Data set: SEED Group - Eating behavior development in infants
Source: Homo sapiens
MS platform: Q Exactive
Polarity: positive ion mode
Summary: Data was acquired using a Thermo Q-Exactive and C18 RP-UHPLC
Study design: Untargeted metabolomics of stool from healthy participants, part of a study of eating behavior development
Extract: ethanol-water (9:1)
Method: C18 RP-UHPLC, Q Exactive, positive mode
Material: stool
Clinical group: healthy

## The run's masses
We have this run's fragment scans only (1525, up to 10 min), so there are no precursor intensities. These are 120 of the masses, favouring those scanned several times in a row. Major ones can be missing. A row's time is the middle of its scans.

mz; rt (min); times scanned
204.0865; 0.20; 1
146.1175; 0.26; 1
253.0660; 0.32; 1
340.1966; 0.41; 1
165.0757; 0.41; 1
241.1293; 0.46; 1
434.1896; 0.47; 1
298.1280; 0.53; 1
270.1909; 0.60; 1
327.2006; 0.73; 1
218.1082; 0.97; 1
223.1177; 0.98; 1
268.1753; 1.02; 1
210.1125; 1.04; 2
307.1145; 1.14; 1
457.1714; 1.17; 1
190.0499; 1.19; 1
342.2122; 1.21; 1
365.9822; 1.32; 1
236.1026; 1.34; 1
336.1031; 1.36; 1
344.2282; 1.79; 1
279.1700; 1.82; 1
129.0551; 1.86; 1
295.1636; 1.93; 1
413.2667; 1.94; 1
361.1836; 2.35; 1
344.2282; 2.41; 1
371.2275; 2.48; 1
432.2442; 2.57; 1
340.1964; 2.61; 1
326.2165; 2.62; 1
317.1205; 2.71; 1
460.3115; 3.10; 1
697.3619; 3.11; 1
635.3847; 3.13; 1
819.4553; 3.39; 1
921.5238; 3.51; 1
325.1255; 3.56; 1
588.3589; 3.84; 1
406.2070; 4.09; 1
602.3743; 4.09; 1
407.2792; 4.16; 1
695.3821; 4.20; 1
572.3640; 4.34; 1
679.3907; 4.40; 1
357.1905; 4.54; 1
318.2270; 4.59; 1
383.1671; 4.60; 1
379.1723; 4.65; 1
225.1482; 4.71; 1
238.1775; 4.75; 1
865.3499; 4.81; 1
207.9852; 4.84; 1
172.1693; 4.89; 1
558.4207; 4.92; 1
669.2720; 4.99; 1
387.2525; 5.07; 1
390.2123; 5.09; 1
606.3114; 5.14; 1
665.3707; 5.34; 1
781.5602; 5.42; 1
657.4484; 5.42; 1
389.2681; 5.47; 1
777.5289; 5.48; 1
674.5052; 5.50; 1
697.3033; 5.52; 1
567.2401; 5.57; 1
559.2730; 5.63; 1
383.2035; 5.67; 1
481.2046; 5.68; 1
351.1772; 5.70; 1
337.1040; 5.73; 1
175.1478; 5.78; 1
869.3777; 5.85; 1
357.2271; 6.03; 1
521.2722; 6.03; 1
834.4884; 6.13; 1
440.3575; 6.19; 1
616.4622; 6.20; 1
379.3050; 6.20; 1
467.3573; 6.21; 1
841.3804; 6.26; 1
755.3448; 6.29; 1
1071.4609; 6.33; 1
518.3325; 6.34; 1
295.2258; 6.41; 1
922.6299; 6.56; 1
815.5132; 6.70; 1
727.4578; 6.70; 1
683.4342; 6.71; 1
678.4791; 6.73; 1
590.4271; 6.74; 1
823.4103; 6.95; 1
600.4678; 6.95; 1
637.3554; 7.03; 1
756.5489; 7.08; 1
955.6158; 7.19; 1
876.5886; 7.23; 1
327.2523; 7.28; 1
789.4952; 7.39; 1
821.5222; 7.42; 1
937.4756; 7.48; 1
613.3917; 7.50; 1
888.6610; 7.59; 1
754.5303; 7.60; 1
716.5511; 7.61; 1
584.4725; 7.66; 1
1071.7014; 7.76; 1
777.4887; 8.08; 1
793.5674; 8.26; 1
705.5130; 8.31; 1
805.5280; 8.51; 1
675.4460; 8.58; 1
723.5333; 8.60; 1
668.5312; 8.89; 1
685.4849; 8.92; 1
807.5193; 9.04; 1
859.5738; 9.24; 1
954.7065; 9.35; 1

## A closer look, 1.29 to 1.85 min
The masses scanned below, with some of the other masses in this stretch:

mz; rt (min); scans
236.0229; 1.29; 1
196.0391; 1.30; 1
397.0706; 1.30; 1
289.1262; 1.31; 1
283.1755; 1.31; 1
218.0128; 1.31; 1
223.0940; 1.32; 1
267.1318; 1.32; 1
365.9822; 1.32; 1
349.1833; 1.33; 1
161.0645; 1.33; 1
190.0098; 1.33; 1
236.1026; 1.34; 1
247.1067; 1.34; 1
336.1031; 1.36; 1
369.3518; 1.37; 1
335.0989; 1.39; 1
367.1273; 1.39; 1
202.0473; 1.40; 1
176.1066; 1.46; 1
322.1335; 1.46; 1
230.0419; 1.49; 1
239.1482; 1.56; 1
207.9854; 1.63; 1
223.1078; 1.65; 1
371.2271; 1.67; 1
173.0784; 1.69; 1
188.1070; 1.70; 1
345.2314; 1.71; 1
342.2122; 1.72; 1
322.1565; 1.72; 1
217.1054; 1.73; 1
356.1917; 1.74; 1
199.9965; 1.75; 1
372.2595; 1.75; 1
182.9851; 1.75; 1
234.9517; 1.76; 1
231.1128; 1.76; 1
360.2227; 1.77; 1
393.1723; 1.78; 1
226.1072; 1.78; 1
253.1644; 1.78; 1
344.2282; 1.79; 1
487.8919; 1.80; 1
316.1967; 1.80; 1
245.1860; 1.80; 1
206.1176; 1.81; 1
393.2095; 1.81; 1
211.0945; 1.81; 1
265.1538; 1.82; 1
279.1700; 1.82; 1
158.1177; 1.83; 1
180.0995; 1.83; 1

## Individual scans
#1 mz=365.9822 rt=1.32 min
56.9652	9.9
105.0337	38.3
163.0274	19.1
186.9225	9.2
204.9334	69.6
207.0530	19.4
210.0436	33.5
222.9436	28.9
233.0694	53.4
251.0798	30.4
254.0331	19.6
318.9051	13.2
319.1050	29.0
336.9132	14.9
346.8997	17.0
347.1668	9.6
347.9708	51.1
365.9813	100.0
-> Losses from the precursor: H2O to 347.9708. Formula: undetermined. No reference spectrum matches.

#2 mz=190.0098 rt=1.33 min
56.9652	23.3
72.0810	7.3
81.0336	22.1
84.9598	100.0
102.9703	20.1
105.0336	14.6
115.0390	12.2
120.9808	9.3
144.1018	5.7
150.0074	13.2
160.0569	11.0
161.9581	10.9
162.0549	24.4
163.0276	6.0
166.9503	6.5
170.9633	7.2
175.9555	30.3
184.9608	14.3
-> Fragments with one fitting formula: 81.0336 C5H5O+. Formula: undetermined. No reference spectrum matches.

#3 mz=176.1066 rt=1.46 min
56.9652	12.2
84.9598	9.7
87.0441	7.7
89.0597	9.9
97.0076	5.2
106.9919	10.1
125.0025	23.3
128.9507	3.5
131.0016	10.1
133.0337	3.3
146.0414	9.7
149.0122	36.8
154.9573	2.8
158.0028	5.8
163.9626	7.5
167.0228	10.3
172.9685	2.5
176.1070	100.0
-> Composition C11H14NO+; not identified further. This ion alone may not settle the call. Much of the strong signal is not assigned to this ion.

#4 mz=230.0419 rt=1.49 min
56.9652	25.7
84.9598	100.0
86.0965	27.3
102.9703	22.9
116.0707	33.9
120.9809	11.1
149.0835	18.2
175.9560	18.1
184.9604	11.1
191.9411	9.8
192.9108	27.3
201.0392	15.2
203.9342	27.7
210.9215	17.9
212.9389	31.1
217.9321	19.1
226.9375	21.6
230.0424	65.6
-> Composition C10H9NNaO4+; not identified further. This ion alone may not settle the call.

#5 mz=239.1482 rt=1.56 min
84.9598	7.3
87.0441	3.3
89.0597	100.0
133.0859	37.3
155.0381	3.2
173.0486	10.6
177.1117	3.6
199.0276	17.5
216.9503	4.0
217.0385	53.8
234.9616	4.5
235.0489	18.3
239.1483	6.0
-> Likely pentaethylene glycol, OCCOCCOCCOCCOCCO (C10H22O6, [M+H]+). (p = 0.72).
Assigned peaks:
- 89.0597 C4H9O2+ from *CCOCCO
- 239.1483 precursor
Possible structures for C10H22O6 [M+H]+ (probability):
- 72% pentaethylene glycol, OCCOCCOCCOCCOCCO
- 4% 2-[2-[1-[2-(2-hydroxyethoxy)ethoxy]ethoxy]ethoxy]ethanol, CC(OCCOCCO)OCCOCCO
- 24% none of these

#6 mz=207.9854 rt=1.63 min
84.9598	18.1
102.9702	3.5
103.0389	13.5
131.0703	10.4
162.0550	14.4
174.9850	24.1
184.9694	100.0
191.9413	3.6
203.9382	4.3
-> Likely inorganic or metal-containing ion. (p = 0.80)

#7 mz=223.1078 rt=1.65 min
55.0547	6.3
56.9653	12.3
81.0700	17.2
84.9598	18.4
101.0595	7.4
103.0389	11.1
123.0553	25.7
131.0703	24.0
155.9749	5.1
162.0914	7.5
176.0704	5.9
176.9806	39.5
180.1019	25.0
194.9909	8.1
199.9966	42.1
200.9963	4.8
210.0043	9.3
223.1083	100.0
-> Ion formula probably C11H15N2O3+. This scan alone may not settle the call.

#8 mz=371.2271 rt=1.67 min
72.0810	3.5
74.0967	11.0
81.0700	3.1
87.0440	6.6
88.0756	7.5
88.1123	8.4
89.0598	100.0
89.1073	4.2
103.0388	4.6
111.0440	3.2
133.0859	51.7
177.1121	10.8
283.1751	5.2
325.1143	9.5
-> Likely Octaethylene glycol, OCCOCCOCCOCCOCCOCCOCCOCCO (C16H34O9, [M+H]+). (p = 0.88).
Assigned peaks:
- 87.0440 C4H7O2+
- 89.0598 C4H9O2+ from *CCOCCO
- 103.0388 C4H7O3+
- 177.1121 C8H17O4+ from *CCOCCOCCOCCO
- 283.1751 C12H27O7+ from *OCCOCCOCCOCCOCCOCCO
Possible structures for C16H34O9 [M+H]+ (probability):
- 88% Octaethylene glycol, OCCOCCOCCOCCOCCOCCOCCOCCO
- 12% none of these

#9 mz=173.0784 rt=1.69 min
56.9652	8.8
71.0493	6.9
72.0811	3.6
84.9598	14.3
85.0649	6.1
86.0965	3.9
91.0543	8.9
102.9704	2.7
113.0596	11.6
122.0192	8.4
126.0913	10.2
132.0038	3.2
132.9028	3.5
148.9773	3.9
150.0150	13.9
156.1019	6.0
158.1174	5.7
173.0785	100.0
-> Formula: undetermined. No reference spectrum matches.

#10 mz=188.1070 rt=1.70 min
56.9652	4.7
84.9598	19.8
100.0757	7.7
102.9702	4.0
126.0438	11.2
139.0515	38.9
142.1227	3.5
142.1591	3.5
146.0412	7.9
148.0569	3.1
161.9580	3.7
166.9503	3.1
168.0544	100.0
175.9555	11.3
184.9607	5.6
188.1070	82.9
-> Ion formula probably C12H14NO+. This scan alone may not settle the call. Much of the strong signal is not assigned to this ion.

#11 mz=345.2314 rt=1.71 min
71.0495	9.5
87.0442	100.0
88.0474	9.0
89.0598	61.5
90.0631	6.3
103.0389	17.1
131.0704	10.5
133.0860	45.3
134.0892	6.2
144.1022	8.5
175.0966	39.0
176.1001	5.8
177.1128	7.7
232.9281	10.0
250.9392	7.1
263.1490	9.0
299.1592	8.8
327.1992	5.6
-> Likely heptaethylene glycol, OCCOCCOCCOCCOCCOCCOCCO (C14H30O8, [M+NH4]+). The selected precursor is its M+1 isotope peak. (p = 0.72)

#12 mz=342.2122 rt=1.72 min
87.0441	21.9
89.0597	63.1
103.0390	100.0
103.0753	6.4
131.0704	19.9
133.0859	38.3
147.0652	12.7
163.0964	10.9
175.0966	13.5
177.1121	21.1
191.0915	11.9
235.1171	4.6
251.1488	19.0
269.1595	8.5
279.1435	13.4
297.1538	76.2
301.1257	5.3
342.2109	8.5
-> [M+NH4]+ of C14H28O8; a weak lead is CCOC(=O)COCCOCCOCCOCCOCCO or something close to it. (p = 0.51).
Assigned peaks:
- 87.0441 C4H7O2+
- 89.0597 C4H9O2+
- 103.0390 C4H7O3+
- 103.0753 C5H11O2+
- 131.0704 C6H11O3+
- 147.0652 C6H11O4+
- 163.0964 C7H15O4+
- 175.0966 C8H15O4+
- 177.1121 C8H17O4+
- 251.1488 C11H23O6+ (C3H9NO2 lost)
- 269.1595 C11H25O7+ (C3H7NO lost)
- 279.1435 C12H23O7+
- 297.1538 C12H25O8+ (C2H7N lost)
- 342.2109 precursor
Possible structures for C14H28O8 [M+NH4]+ (probability):
- 42% CCOC(=O)COCCOCCOCCOCCOCCO
- 58% none of these

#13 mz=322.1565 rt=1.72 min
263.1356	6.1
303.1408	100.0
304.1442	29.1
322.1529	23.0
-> Formula: undetermined. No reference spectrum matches.

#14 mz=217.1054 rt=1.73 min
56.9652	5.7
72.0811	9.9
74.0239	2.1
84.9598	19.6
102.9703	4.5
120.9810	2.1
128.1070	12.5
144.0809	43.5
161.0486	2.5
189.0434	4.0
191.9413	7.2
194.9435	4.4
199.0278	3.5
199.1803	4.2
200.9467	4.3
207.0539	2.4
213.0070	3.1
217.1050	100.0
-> Likely inorganic or metal-containing ion. This scan alone may not settle the call. (p = 0.77)

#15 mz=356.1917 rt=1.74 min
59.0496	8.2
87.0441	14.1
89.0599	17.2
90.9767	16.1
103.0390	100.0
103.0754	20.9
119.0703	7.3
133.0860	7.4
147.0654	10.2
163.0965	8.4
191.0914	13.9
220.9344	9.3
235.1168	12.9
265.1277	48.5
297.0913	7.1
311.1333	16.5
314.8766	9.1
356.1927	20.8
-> Ion formula probably C14H30NO9+. (p = 0.68).
Assigned peaks:
- 59.0496 C3H7O+
- 87.0441 C4H7O2+
- 89.0599 C4H9O2+
- 103.0390 C4H7O3+
- 103.0754 C5H11O2+
- 119.0703 C5H11O3+
- 147.0654 C6H11O4+
- 163.0965 C7H15O4+
- 191.0914 C8H15O5+
- 235.1168 C10H19O6+
- 265.1277 C11H21O7+ (C3H9NO2 lost)
- 311.1333 C12H23O9+ (C2H7N lost)
- 356.1927 precursor
Possible structures for C14H26O9 [M+NH4]+ (probability):
- 11% CCOC(=O)COCCOCCOCCOCCOCC(=O)O
- 89% none of these

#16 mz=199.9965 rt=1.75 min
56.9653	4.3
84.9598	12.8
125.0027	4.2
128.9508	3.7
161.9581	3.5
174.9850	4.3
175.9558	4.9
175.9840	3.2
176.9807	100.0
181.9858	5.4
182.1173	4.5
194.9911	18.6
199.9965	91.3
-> Likely inorganic or metal-containing ion. (p = 0.80)

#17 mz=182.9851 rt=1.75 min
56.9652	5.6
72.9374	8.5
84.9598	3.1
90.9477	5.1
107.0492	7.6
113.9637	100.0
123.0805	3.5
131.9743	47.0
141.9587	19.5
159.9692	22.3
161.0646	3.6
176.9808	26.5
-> Likely inorganic or metal-containing ion. (p = 0.80)

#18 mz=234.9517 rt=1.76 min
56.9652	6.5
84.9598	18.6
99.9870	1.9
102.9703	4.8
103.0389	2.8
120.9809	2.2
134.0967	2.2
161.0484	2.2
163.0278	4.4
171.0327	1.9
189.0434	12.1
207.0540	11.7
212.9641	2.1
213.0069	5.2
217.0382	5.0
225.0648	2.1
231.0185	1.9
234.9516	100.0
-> Formula: undetermined. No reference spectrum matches.

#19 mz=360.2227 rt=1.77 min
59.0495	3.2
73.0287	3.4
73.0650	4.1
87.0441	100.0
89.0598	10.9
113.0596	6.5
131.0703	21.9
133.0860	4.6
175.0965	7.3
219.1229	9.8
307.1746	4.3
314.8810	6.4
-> Ion formula probably C14H34NO9+. (p = 0.58).
Assigned peaks:
- 73.0650 C4H9O+
- 87.0441 C4H7O2+
- 89.0598 C4H9O2+
- 113.0596 C6H9O2+
- 131.0703 C6H11O3+
- 175.0965 C8H15O4+
- 307.1746 C14H27O7+ (2 H2O + NH3 lost)

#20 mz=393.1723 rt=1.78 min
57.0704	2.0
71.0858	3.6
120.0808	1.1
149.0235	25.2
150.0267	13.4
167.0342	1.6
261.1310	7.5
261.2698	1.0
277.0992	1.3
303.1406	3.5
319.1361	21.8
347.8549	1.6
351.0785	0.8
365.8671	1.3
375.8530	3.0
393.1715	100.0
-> Ion formula probably C15H30NaO10+. (p = 0.64).
Assigned peaks:
- 57.0704 C4H9+
- 71.0858 C5H11+
- 149.0235 C8H5O3+
- 167.0342 C8H7O4+
- 261.1310 C10H22NaO6+
- 303.1406 C12H24NaO7+ (C3H6O3 lost)
- 319.1361 C12H24NaO8+ (C3H6O2 lost)
- 393.1715 precursor

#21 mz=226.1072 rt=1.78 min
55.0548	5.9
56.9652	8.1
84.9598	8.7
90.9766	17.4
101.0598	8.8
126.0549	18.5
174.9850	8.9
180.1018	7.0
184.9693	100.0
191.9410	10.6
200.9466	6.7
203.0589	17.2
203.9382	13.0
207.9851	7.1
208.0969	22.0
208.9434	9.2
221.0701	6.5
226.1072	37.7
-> Composition C11H16NO4+; not identified further. This scan alone may not settle the call. Much of the strong signal is not assigned to this ion.

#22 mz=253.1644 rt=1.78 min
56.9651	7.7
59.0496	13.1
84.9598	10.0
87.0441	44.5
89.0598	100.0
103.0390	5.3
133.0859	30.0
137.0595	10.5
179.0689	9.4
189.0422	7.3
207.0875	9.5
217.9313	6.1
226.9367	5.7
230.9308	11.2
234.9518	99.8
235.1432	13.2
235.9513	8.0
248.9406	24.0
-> [M+H]+ of C11H24O6; a weak lead is 2,5,8,11,14-Pentaoxahexadecan-16-ol, COCCOCCOCCOCCOCCO or something close to it. (p = 0.56).
Assigned peaks:
- 59.0496 C3H7O+
- 87.0441 C4H7O2+
- 89.0598 C4H9O2+
- 103.0390 C4H7O3+
- 137.0595 C8H9O2+
Possible structures for C11H24O6 [M+H]+ (probability):
- 42% 2,5,8,11,14-Pentaoxahexadecan-16-ol, COCCOCCOCCOCCOCCO
- 58% none of these

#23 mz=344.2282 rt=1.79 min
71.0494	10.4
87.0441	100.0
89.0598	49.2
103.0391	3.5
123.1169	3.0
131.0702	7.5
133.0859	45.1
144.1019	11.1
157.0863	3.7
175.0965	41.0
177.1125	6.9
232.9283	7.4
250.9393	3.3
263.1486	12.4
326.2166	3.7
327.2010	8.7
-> [M+NH4]+ of C14H30O8; probably heptaethylene glycol, OCCOCCOCCOCCOCCOCCOCCO or a near isomer. (p = 0.83).
Assigned peaks:
- 71.0494 C4H7O+
- 87.0441 C4H7O2+
- 89.0598 C4H9O2+
- 131.0702 C6H11O3+
- 175.0965 C8H15O4+
- 177.1125 C8H17O4+
- 263.1486 C12H23O6+
- 327.2010 C14H31O8+ (NH3 lost)
Possible structures for C14H30O8 [M+NH4]+ (probability):
- 42% heptaethylene glycol, OCCOCCOCCOCCOCCOCCOCCO
- 58% none of these

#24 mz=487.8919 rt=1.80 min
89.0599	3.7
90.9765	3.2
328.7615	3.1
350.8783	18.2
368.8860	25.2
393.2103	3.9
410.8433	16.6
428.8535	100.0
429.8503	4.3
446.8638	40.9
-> Likely inorganic or metal-containing ion. (p = 0.80)

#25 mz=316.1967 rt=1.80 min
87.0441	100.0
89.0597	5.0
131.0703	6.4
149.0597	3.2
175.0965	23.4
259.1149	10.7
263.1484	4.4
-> Ion formula probably C12H30NO8+. This ion alone may not settle the call. (p = 0.61).
Assigned peaks:
- 87.0441 C4H7O2+
- 89.0597 C4H9O2+
- 131.0703 C6H11O3+
- 263.1484 C12H23O6+ (2 H2O + NH3 lost)

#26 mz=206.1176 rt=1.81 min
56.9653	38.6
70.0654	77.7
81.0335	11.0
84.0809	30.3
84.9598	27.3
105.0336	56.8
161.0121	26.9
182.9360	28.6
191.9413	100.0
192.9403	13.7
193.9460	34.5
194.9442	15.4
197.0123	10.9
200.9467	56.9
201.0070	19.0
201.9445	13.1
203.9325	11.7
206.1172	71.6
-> Ion C12H16NO2+, likely [M+H]+ of C12H15NO2; structure open. Much of the strong signal is not assigned to this ion.

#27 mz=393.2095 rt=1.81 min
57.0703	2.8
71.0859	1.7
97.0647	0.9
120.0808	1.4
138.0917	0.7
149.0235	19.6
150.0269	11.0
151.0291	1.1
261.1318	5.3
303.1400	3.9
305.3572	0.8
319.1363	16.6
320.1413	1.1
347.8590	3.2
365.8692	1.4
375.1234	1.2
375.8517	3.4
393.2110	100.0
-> Ion formula probably C16H34NaO9+. (p = 0.53).
Assigned peaks:
- 57.0703 C4H9+
- 71.0859 C5H11+
- 97.0647 C6H9O+
- 149.0235 C8H5O3+
- 261.1318 C10H22NaO6+
- 303.1400 C12H24NaO7+ (C4H10O2 lost)
- 319.1363 C12H24NaO8+ (C4H10O lost)
- 393.2110 precursor

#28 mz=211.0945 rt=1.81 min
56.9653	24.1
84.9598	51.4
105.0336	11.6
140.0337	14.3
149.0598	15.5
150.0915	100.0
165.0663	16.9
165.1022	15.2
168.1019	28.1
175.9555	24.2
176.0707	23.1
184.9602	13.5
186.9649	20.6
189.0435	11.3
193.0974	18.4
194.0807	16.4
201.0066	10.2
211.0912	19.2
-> Ion formula probably C9H16NaO4+. This scan alone may not settle the call. Much of the strong signal is not assigned to this ion.

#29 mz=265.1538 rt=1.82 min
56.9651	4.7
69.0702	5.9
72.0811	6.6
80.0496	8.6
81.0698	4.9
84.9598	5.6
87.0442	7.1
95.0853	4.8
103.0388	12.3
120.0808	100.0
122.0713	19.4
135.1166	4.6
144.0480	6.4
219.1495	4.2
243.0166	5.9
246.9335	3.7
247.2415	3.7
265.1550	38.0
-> [M+H]+ of C14H20N2O3; probably Phenylalanylvaline, CC(C)C(NC(=O)C(N)Cc1ccccc1)C(=O)O or a near isomer. (p = 0.82).
Assigned peaks:
- 69.0702 C5H9+
- 72.0811 C4H10N+
- 80.0496 C5H6N+
- 81.0698 C6H9+
- 87.0442 C4H7O2+
- 95.0853 C7H11+
- 103.0388 C4H7O3+
- 120.0808 C8H10N+
- 135.1166 C10H15+
- 219.1495 C13H19N2O+ (CH2O2 lost)
- 265.1550 precursor

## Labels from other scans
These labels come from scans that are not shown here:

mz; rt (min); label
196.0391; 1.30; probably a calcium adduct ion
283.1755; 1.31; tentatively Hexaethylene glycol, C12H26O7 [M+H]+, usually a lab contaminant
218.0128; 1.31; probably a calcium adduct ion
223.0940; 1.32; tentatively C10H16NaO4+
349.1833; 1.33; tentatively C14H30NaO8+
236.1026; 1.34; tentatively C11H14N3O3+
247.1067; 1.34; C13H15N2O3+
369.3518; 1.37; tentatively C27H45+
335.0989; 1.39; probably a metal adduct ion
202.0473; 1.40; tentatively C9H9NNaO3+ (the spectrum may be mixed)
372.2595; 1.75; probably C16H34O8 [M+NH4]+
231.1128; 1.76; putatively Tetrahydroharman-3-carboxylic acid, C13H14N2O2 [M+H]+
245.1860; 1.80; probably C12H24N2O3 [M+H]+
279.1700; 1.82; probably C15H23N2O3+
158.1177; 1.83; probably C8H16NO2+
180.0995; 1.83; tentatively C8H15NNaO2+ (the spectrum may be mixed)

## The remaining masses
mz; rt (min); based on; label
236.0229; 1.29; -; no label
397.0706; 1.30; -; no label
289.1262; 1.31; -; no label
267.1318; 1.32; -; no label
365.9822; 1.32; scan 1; no label
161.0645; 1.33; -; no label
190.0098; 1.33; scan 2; no label
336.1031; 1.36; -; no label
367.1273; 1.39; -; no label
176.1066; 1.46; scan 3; probably C11H14NO+ (the spectrum may be mixed)
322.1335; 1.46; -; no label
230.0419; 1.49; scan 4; probably C10H9NNaO4+
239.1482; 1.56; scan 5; likely pentaethylene glycol, C10H22O6 [M+H]+, usually a lab contaminant
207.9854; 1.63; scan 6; probably an inorganic or metal-containing ion
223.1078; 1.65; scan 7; tentatively C11H15N2O3+
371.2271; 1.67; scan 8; likely Octaethylene glycol, C16H34O9 [M+H]+, usually a lab contaminant
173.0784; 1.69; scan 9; no label
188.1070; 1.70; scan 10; tentatively C12H14NO+ (the spectrum may be mixed)
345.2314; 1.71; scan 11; perhaps an isotope peak of C14H34NO8+
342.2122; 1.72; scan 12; tentatively CCOC(=O)COCCOCCOCCOCCOCCO or an isomer, C14H28O8 [M+NH4]+, usually a lab contaminant
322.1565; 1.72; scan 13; no label
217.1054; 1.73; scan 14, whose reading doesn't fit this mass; no label
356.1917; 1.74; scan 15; tentatively C14H30NO9+
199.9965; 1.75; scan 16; probably an inorganic or metal-containing ion
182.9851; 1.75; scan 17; probably an inorganic or metal-containing ion
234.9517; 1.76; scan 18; no label
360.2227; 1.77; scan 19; tentatively C14H34NO9+
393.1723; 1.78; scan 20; tentatively C15H30NaO10+
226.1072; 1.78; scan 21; probably C11H16NO4+ (the spectrum may be mixed)
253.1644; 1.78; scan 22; tentatively 2,5,8,11,14-Pentaoxahexadecan-16-ol or an isomer, C11H24O6 [M+H]+, usually a lab contaminant
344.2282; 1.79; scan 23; likely heptaethylene glycol or an isomer, C14H30O8 [M+NH4]+, usually a lab contaminant
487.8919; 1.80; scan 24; probably an inorganic or metal-containing ion
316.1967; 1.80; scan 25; tentatively C12H30NO8+
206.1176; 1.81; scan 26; probably C12H15NO2 [M+H]+ (the spectrum may be mixed)
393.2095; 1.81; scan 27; tentatively C16H34NaO9+
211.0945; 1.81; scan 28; tentatively C9H16NaO4+ (the spectrum may be mixed)
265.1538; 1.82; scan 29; likely Phenylalanylvaline or an isomer, C14H20N2O3 [M+H]+